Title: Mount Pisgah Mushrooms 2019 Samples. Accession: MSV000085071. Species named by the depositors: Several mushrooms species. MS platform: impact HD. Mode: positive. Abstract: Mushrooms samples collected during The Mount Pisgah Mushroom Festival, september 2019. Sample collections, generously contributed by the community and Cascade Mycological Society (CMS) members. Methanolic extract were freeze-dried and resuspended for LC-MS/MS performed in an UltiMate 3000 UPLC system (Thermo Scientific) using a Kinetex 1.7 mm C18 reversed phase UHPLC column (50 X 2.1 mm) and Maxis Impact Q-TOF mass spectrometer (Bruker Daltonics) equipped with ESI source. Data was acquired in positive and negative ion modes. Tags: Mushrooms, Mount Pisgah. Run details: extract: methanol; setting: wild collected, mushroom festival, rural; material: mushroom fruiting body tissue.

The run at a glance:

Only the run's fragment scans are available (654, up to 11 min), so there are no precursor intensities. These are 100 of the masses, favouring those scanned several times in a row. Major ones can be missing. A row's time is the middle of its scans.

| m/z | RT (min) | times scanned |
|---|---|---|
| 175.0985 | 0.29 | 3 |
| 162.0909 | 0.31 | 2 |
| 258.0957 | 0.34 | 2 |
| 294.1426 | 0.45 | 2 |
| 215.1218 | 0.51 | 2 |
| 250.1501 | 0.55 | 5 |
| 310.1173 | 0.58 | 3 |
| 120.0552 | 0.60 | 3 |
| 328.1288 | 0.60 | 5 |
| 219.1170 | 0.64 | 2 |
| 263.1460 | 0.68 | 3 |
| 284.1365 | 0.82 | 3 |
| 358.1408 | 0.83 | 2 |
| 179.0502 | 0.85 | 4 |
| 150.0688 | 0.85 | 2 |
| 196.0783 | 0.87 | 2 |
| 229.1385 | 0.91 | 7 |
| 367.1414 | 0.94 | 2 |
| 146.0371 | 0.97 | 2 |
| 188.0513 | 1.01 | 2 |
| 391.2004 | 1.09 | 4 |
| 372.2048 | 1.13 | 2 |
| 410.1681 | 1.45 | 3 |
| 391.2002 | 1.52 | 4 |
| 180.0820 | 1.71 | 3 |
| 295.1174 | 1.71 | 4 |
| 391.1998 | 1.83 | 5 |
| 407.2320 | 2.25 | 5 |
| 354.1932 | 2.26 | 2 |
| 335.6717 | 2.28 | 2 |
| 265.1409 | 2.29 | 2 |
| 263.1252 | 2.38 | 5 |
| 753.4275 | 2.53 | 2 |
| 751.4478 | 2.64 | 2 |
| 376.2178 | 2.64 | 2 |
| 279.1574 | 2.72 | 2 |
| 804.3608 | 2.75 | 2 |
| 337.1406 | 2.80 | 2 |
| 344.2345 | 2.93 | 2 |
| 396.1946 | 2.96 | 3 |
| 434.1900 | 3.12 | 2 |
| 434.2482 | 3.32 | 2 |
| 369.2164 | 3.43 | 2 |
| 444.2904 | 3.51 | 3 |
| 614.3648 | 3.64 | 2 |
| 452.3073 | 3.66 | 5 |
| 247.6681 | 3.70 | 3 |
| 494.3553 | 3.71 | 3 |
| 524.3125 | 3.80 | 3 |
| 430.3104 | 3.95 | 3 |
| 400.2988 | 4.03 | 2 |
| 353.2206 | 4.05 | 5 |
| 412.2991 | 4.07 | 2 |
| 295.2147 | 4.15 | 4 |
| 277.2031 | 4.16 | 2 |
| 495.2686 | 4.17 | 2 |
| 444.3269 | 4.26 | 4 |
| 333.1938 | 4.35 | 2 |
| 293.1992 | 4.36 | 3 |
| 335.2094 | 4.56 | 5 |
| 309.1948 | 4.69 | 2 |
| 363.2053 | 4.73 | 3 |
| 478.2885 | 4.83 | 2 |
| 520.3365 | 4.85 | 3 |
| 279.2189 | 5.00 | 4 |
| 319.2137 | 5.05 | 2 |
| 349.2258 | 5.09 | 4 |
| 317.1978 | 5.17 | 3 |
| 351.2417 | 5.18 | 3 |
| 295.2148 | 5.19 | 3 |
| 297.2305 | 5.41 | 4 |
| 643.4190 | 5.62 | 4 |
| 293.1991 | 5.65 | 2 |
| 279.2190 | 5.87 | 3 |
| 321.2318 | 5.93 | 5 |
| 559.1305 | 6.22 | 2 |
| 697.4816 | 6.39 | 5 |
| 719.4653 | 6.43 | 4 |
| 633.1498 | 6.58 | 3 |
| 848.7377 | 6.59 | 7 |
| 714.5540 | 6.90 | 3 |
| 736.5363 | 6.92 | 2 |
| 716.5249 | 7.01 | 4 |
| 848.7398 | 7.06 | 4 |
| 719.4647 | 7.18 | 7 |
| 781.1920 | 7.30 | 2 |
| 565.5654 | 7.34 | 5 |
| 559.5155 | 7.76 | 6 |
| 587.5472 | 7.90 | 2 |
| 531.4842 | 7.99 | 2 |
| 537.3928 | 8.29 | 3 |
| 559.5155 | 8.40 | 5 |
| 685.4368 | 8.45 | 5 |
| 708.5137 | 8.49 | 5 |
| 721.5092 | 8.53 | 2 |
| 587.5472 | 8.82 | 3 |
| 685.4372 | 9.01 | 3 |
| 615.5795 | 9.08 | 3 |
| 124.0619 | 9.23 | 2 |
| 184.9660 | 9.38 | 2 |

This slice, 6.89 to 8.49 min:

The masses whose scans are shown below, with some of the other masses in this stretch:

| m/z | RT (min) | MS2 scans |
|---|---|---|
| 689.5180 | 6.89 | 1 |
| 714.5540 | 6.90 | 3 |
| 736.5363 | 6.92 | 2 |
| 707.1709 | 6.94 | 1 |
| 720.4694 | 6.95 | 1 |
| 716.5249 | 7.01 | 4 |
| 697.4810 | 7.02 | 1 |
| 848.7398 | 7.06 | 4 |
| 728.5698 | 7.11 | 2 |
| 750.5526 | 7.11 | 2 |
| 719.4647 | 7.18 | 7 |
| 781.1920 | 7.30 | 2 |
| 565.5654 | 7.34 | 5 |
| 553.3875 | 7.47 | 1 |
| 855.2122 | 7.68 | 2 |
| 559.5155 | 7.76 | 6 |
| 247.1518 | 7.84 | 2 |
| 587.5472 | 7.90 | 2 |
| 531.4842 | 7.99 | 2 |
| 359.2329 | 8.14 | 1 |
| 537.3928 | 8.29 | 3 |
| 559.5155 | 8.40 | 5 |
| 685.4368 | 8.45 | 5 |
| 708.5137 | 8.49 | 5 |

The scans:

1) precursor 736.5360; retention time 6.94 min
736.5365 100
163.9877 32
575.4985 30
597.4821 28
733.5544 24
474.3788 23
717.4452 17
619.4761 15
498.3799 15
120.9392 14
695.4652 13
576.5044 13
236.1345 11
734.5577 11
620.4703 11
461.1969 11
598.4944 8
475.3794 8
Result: Best ion formula, uncertain: C40H75NNaO9+. Another ion of the same compound would help confirm this.

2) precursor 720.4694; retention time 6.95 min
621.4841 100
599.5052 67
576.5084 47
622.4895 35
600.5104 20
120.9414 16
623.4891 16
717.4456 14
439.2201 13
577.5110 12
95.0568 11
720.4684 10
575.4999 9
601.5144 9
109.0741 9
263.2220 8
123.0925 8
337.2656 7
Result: Best ion formula, uncertain: C39H69NaO8P+. What was isolated is the M+1 isotope of that ion.

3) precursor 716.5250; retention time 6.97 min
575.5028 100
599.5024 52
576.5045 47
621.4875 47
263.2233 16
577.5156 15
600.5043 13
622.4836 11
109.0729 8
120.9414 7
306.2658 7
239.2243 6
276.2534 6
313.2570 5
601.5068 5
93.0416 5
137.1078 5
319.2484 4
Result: [M+H]+ of PE 34:2, C39H74NO8P (rule-based lipid annotation).
Peak assignments: 263.2233: C17H29NO+•; 276.2534: C15H34NO3+; 575.5028: C37H67O4+; 621.4875: C34H70O7P+; 622.4836: C33H69NO7P+

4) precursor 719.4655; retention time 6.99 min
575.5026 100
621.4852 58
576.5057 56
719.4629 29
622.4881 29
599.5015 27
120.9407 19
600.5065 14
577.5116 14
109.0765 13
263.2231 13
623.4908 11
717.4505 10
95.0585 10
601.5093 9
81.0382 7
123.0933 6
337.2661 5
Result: C39H69NaO8P+; most likely C39H69O8P as [M+Na]+. No structure assigned. A better scan would help confirm this.
Peak assignments: 263.2231: C14H31O4+; 599.5015: C37H68NaO4+; 621.4852: C39H66NaO4+; 719.4629: precursor

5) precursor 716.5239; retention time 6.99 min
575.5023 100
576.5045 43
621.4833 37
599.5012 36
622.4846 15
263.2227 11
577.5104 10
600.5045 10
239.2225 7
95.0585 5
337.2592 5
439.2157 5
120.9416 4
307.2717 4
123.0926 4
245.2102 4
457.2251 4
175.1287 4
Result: Fragments are those of a phosphatidylethanolamine. Mass fits PE 34:2, C39H74NO8P, as [M+H]+.
Peak assignments: 245.2102: C14H29O3+; 263.2227: C14H31O4+; 575.5023: C37H67O4+; 621.4833: C34H70O7P+

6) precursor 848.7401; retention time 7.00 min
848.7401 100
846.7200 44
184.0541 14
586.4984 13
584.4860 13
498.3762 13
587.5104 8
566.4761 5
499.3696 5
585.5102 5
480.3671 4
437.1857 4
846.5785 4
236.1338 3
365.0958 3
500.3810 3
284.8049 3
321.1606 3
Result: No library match. No formula scored well.

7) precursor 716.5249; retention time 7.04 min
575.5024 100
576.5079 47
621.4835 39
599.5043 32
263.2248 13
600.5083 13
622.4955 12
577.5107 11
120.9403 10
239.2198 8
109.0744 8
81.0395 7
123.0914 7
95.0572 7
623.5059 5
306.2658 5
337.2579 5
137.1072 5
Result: Fragments are those of a phosphatidylethanolamine. Mass fits PE 34:2, C39H74NO8P, as [M+H]+.
Peak assignments: 263.2248: C17H29NO+•; 575.5024: C37H67O4+; 621.4835: C34H70O7P+; 622.4955: C37H69NO4P+

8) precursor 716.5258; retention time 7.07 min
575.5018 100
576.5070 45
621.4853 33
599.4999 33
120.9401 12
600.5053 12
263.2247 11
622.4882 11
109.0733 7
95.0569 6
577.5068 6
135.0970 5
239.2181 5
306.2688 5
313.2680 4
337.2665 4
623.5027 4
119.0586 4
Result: Level 3: PE 34:2 | C39H74NO8P | [M+H]+. Only the total of carbons and double bonds is known.
Peak assignments: 263.2247: C17H29NO+•; 575.5018: C37H67O4+; 621.4853: C34H70O7P+; 623.5027: C34H72O7P+

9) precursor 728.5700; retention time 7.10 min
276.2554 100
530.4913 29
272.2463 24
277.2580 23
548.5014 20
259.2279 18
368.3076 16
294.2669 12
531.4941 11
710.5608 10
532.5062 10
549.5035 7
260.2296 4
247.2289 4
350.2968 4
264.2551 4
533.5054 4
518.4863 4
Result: Best ion formula, uncertain: C41H78NO9+. A better scan would help confirm this.

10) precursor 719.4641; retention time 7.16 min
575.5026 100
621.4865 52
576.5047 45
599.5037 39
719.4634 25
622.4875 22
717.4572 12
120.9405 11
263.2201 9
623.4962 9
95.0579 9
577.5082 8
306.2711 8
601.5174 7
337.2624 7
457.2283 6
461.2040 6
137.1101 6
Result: C39H69NaO8P+; most likely C39H69O8P as [M+Na]+. No structure assigned. A better scan would help confirm this.
Peak assignments: 461.2040: C23H35NaO6P+; 599.5037: C37H68NaO4+; 621.4865: C39H66NaO4+

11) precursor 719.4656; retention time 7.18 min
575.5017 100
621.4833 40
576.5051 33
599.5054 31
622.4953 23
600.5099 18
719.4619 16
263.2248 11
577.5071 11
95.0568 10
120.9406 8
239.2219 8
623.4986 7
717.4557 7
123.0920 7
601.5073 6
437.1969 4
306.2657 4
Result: Best ion formula, uncertain: C39H69NaO8P+. A better scan would help confirm this.

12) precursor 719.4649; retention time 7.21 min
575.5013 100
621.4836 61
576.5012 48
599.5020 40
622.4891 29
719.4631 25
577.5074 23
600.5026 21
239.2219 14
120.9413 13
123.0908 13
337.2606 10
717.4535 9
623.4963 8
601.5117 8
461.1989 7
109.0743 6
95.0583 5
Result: Best ion formula, uncertain: C39H69NaO8P+. A better scan would help confirm this.

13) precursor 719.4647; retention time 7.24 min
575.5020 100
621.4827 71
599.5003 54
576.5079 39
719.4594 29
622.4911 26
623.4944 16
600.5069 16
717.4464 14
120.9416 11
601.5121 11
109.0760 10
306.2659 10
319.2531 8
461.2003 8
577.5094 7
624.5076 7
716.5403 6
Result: Best ion formula, uncertain: C39H69NaO8P+. A better scan would help confirm this.

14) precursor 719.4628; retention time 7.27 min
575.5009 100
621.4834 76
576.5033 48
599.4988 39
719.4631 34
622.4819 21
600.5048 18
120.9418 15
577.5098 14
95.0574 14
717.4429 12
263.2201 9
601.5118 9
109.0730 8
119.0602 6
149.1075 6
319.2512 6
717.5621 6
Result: Best ion formula, uncertain: C39H69NaO8P+. A better scan would help confirm this.

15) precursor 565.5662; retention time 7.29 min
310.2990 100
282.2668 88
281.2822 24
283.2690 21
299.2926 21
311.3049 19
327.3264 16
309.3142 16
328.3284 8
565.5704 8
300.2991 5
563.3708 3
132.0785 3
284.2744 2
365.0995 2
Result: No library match. Ranked ion formulas (unconfirmed): C36H73N2O2+ 0.30.

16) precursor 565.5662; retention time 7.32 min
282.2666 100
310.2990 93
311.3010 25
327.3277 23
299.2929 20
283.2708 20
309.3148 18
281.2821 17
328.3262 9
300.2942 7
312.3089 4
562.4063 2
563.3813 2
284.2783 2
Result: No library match. Ranked ion formulas (unconfirmed): C36H73N2O2+ 0.13.

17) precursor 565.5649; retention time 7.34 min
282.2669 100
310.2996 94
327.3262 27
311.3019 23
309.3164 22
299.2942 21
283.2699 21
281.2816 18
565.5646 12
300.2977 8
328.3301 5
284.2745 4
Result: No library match. Ranked ion formulas (unconfirmed): C36H73N2O2+ 0.16.

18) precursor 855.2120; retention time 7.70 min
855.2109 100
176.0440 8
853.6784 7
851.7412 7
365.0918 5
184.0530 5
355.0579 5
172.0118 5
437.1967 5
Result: Best ion formula, uncertain: C42H40NaO18+.

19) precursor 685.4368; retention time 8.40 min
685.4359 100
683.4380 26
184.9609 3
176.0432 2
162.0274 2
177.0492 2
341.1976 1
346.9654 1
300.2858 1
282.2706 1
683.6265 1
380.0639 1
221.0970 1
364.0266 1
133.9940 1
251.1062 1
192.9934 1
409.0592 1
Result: Best ion formula, uncertain: C42H63NaO4P+. Another ion of the same compound would help confirm this.

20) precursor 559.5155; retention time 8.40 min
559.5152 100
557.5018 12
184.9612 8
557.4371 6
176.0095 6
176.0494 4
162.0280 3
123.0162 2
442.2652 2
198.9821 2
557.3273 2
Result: Likely inorganic or metal-containing ion. A better scan would help confirm this.

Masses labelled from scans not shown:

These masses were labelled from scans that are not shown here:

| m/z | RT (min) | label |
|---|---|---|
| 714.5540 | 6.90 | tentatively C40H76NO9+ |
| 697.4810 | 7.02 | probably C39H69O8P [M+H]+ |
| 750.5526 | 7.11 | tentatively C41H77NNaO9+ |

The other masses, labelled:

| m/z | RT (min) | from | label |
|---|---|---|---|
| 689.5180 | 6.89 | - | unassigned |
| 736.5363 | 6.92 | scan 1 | tentatively C40H75NNaO9+ |
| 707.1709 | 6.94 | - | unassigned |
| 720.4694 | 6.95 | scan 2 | perhaps an isotope peak of C39H69NaO8P+ |
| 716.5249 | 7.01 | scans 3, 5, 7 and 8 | PE 34:2, C39H74NO8P [M+H]+ |
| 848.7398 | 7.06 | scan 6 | unassigned |
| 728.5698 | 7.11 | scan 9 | tentatively C41H78NO9+ |
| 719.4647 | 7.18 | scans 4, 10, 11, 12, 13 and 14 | probably C39H69O8P [M+Na]+ |
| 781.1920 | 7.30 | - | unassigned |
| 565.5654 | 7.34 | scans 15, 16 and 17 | unassigned |
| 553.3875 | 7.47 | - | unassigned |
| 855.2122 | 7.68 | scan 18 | tentatively C42H40NaO18+ |
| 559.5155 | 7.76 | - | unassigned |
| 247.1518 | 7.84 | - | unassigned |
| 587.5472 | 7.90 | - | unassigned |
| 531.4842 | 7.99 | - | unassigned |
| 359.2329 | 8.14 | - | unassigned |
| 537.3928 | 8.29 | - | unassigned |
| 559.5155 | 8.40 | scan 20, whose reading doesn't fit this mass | unassigned |
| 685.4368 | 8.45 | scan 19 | tentatively C42H63NaO4P+ |
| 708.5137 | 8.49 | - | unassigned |